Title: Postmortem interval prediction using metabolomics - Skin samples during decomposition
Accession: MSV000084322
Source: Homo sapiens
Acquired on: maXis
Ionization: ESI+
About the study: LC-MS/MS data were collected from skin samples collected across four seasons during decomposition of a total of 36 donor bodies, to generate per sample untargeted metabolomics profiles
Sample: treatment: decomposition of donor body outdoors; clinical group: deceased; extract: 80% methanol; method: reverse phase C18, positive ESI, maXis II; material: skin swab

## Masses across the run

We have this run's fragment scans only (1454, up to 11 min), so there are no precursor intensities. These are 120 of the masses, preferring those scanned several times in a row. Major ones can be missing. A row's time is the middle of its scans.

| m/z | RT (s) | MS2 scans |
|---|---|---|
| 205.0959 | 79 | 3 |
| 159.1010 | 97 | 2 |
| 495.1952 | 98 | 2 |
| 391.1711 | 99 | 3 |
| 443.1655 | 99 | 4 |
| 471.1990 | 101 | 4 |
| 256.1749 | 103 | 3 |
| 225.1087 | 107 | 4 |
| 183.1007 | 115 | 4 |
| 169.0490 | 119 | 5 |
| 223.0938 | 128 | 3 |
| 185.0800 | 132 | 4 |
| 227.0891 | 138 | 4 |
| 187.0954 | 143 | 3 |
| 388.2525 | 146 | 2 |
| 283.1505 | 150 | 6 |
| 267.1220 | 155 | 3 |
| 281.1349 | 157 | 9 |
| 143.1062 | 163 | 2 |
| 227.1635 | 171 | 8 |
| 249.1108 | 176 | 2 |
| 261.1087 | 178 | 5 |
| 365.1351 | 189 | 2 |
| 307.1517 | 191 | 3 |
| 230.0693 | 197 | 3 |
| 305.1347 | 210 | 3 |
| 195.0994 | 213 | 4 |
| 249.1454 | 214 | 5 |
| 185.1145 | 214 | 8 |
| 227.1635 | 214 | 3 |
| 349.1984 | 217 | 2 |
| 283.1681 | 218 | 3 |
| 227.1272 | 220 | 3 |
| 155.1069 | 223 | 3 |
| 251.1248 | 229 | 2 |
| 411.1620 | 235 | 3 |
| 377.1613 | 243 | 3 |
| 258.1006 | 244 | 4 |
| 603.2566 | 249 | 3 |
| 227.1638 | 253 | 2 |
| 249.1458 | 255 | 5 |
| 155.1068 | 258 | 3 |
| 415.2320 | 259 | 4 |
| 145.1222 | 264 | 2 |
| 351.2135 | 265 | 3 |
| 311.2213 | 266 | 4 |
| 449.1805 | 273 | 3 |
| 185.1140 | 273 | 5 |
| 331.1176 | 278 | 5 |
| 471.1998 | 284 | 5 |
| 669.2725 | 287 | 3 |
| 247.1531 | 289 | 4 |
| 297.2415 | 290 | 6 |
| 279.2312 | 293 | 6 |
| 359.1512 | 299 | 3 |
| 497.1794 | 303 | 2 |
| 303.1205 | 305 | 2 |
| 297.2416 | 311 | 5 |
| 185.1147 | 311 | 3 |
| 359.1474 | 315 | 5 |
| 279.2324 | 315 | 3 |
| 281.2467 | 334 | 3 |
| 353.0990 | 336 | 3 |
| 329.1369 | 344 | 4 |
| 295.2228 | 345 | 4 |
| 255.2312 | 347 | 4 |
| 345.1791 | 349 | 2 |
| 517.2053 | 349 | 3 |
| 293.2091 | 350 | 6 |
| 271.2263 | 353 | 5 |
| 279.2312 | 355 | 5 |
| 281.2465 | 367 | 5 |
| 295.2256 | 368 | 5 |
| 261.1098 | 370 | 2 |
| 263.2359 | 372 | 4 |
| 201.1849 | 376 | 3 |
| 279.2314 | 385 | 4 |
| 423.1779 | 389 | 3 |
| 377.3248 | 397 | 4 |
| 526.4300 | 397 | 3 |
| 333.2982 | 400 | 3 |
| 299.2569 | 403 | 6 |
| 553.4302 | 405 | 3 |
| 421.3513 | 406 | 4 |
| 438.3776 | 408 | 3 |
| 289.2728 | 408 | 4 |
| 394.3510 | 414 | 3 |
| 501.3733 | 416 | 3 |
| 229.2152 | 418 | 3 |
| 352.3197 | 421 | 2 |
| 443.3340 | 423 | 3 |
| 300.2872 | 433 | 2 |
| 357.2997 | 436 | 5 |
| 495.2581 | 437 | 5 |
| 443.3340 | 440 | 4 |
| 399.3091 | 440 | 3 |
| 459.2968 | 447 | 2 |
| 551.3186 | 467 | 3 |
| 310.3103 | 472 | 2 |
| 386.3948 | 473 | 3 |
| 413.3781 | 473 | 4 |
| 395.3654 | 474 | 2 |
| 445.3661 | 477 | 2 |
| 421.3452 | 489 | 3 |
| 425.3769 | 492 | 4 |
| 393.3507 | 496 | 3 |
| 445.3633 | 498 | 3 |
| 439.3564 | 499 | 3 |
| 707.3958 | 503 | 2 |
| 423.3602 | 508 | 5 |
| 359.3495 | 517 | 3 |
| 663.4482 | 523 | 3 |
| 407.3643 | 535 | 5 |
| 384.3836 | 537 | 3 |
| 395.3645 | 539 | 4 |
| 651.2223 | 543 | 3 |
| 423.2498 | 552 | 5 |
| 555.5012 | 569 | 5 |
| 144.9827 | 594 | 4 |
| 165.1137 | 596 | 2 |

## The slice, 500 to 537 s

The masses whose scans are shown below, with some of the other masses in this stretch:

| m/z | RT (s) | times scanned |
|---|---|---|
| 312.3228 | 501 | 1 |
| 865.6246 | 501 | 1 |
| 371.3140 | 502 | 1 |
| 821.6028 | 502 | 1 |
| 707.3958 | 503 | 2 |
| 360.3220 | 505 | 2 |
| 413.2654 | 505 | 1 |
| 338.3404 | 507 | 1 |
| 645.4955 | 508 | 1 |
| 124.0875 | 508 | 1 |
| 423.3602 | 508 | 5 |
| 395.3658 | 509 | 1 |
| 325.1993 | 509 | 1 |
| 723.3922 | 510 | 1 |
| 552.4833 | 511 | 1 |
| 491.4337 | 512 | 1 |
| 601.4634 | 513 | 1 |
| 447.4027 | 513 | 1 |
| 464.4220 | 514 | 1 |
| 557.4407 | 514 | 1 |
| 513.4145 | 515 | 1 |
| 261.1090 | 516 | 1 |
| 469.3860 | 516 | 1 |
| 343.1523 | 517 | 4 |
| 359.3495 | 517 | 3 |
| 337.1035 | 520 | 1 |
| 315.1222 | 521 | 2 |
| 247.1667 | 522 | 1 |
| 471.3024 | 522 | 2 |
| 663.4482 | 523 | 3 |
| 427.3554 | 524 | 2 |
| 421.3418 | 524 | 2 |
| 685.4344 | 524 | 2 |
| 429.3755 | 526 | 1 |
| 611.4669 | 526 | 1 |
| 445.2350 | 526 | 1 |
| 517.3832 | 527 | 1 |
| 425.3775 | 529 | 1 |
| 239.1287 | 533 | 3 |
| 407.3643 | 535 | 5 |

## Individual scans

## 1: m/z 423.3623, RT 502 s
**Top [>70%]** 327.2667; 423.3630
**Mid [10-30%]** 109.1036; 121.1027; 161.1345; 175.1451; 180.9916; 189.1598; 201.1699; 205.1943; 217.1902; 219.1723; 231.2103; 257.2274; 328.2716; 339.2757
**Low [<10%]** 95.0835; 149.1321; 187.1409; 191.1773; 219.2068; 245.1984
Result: Tentative composition C30H47O+.

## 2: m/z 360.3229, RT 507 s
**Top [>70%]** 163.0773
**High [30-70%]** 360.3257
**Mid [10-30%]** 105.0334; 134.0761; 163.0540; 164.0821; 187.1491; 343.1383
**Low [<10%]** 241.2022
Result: Tentative composition C22H43NNaO+. This ion alone may not settle the call. Much of the strong signal is not assigned to this ion.

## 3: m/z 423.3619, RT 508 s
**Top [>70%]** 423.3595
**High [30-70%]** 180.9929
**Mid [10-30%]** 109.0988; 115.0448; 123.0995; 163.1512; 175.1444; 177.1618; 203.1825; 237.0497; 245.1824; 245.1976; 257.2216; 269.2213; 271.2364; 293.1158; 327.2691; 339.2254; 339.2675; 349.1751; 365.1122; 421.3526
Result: Tentative composition C30H47O+. This scan alone may not settle the call. Much of the strong signal is not assigned to this ion.

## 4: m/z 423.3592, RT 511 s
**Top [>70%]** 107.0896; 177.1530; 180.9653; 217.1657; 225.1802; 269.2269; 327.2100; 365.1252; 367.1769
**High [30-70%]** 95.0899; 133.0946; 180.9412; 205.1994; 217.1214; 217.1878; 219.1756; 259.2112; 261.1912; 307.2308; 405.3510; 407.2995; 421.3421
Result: Tentative composition C30H47O+. This scan alone may not settle the call. Much of the strong signal is not assigned to this ion.

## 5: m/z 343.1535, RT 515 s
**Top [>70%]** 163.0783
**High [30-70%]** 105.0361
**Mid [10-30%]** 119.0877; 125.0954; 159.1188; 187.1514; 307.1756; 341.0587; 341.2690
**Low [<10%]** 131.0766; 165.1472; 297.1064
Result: Tentative composition C20H23O5+. This scan alone may not settle the call. Much of the strong signal is not assigned to this ion.

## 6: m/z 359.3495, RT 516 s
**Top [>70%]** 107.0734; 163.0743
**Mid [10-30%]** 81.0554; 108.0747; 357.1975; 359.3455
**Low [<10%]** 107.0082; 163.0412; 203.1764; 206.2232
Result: Tentative composition C22H47O3+. This scan alone may not settle the call. Much of the strong signal is not assigned to this ion.

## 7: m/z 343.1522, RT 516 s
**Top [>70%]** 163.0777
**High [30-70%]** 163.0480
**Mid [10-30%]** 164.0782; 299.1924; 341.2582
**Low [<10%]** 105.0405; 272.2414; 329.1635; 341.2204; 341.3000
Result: Ion formula C20H23O5+; adduct and structure open. This scan alone may not settle the call. Much of the strong signal is not assigned to this ion.

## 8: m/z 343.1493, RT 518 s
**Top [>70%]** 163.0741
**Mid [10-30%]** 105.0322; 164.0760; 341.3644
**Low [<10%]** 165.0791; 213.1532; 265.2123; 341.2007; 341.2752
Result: [M+H]+ of C20H22O5; a weak lead is Di(propylene glycol) dibenzoate, CC(COCC(C)OC(=O)c1ccccc1)OC(=O)c1ccccc1 or something close to it. This scan alone may not settle the call. Estimated probability 0.66.
Chance of each structure for C20H22O5 [M+H]+: 0.18 Di(propylene glycol) dibenzoate, CC(COCC(C)OC(=O)c1ccccc1)OC(=O)c1ccccc1; 0.05 2-(2-benzoyloxypropoxy)propyl benzoate, CC(COC(=O)c1ccccc1)OCC(C)OC(=O)c1ccccc1; 0.05 3-(3-benzoyloxypropoxy)propyl benzoate, O=C(OCCCOCCCOC(=O)c1ccccc1)c1ccccc1; 0.03 2-(1-benzoyloxypropan-2-yloxy)propyl benzoate, CC(COC(=O)c1ccccc1)OC(C)COC(=O)c1ccccc1; 0.69 not listed
Assigned peaks: m/z 105.0322 C7H5O+; m/z 163.0741 C10H11O2+

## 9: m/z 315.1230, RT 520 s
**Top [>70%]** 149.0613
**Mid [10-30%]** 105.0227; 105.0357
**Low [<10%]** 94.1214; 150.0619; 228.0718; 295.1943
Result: [M+H]+ of C18H18O5, probably Diethylene glycol dibenzoate, O=C(OCCOCCOC(=O)c1ccccc1)c1ccccc1. This scan alone may not settle the call. Estimated probability 0.87.
Chance of each structure for C18H18O5 [M+H]+: 0.87 Diethylene glycol dibenzoate, O=C(OCCOCCOC(=O)c1ccccc1)c1ccccc1; 0.13 not listed
Assigned peaks: m/z 149.0613 C9H9O2+

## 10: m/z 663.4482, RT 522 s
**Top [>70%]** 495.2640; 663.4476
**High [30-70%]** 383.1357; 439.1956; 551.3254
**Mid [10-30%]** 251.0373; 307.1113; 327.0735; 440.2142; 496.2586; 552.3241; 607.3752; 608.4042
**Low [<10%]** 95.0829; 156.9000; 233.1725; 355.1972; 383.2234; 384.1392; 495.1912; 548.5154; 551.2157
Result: Ion formula C42H64O4P+; adduct and structure open.

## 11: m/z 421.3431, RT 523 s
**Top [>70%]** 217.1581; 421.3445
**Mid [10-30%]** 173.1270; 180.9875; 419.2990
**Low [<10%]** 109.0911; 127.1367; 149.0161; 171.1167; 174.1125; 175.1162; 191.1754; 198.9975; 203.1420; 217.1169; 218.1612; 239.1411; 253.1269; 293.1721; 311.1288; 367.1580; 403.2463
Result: Tentative composition C30H45O+. This scan alone may not settle the call. Estimated probability 0.78.
Assigned peaks: m/z 171.1167 C13H15+; m/z 203.1420 C14H19O+; m/z 217.1581 C15H21O+; m/z 239.1411 C17H19O+; m/z 421.3445 precursor

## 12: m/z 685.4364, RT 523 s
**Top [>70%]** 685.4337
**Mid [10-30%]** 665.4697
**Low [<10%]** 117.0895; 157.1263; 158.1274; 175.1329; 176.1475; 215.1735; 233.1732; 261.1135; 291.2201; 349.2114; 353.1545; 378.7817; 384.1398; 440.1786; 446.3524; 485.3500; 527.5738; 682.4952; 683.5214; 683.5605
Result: Ion formula C42H63NaO4P+; adduct and structure open. This ion alone may not settle the call.

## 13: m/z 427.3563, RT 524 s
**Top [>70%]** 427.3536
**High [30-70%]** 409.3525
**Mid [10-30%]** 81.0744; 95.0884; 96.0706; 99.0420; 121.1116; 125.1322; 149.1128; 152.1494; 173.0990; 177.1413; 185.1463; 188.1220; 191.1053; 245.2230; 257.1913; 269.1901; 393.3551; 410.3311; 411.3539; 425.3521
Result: Tentative composition C29H47O2+. Much of the strong signal is not assigned to this ion.

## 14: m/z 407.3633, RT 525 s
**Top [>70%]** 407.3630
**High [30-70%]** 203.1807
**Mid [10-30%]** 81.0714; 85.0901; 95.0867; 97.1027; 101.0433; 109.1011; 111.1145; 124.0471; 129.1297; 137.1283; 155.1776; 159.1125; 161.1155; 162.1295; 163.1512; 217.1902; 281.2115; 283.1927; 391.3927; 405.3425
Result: Tentative composition C30H47+. This scan alone may not settle the call. Much of the strong signal is not assigned to this ion.

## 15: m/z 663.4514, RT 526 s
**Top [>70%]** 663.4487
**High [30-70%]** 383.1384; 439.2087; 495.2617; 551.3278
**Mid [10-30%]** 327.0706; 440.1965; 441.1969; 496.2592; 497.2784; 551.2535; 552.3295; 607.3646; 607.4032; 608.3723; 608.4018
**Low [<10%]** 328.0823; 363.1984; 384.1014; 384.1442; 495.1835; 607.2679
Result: Likely formula C42H63O4P ([M+H]+, ion C42H64O4P+).

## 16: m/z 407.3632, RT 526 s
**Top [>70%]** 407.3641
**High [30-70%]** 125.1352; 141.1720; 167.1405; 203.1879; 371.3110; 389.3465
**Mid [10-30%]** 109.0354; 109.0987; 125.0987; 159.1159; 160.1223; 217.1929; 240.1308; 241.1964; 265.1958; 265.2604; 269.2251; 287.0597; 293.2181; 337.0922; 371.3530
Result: Tentative composition C30H47+. This scan alone may not settle the call. Much of the strong signal is not assigned to this ion.

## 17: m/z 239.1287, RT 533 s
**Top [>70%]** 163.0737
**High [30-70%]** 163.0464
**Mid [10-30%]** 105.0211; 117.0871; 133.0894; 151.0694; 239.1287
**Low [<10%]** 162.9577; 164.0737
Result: Ion formula C13H19O4+; adduct and structure open. This scan alone may not settle the call.

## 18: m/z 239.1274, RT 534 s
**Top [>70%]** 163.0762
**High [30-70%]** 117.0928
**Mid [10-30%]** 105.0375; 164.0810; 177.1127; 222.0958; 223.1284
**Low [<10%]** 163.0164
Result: Likely formula C13H18O4 ([M+H]+, ion C13H19O4+). Estimated probability 0.88. Likely class: Benzene and substituted derivatives.
Chance of each structure for C13H18O4 [M+H]+: 0.36 1-(2-hydroxypropoxy)propan-2-yl benzoate, CC(O)COCC(C)OC(=O)c1ccccc1; 0.07 1-(1-hydroxypropan-2-yloxy)propan-2-yl benzoate, CC(CO)OCC(C)OC(=O)c1ccccc1; 0.57 not listed
Assigned peaks: m/z 117.0928 C6H13O2+; m/z 163.0762 C10H11O2+ (loss of C3H8O2)

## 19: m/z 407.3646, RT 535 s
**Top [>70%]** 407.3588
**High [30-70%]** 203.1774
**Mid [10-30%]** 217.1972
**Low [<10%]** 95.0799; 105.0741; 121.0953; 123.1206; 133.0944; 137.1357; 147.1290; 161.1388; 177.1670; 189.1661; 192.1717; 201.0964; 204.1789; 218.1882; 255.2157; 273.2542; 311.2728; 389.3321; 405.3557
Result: Small ions: 161.1388 C6H17N4O+. Candidate ion formulas, none certain: C25H47N2O2+ 0.09. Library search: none.

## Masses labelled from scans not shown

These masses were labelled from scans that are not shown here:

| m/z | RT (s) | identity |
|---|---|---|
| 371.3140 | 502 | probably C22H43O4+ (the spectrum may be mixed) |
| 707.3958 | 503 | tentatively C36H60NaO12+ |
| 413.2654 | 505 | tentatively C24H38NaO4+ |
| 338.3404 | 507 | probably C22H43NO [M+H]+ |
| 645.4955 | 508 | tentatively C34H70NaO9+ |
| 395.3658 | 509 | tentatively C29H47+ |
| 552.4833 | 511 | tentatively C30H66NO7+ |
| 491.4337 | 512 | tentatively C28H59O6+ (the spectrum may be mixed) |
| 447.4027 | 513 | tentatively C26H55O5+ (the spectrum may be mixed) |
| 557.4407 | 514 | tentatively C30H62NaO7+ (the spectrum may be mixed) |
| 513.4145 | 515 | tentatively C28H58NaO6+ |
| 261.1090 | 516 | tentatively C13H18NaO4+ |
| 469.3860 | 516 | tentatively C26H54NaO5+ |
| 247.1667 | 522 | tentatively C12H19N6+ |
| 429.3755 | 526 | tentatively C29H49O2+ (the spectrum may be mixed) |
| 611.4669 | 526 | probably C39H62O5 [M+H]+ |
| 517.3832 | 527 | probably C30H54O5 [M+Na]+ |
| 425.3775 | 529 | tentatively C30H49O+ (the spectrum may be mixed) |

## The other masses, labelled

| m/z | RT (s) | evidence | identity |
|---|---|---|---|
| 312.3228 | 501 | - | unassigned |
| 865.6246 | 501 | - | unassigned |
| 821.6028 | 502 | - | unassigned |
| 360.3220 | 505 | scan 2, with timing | probably [M+Na]+ of the molecule that gives 338.3404 (C22H43NO) |
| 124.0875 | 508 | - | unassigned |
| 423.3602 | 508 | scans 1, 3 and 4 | tentatively C30H47O+ |
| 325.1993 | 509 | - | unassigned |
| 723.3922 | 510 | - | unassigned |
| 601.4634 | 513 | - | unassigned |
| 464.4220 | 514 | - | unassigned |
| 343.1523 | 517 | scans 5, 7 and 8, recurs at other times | tentatively Di(propylene glycol) dibenzoate or an isomer, C20H22O5 [M+H]+, usually a lab contaminant (perhaps background, or a peak's tail) |
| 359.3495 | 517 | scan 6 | tentatively C22H47O3+ (the spectrum may be mixed) |
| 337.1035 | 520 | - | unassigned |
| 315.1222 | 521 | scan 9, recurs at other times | likely Diethylene glycol dibenzoate, C18H18O5 [M+H]+, usually a lab contaminant (perhaps background, or a peak's tail) |
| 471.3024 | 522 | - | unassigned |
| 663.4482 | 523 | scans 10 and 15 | probably C42H63O4P [M+H]+ |
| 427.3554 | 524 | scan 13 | tentatively C29H47O2+ (the spectrum may be mixed) |
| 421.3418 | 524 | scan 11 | tentatively C30H45O+ |
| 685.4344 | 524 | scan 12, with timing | probably [M+Na]+ of the molecule that gives 663.4482 (C42H63O4P) |
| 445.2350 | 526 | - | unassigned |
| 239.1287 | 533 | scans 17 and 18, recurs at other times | probably C13H18O4 [M+H]+ (perhaps background, or a peak's tail) |
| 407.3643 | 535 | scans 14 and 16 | tentatively C30H47+ (the spectrum may be mixed) |

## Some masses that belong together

- At 507 s, 2 masses probably come from one molecule, C22H43NO: 338.3404 [M+H]+ and 360.3220 [M+Na]+.
- At 523 s, 2 masses probably come from one molecule, C42H63O4P: 663.4482 [M+H]+ and 685.4344 [M+Na]+.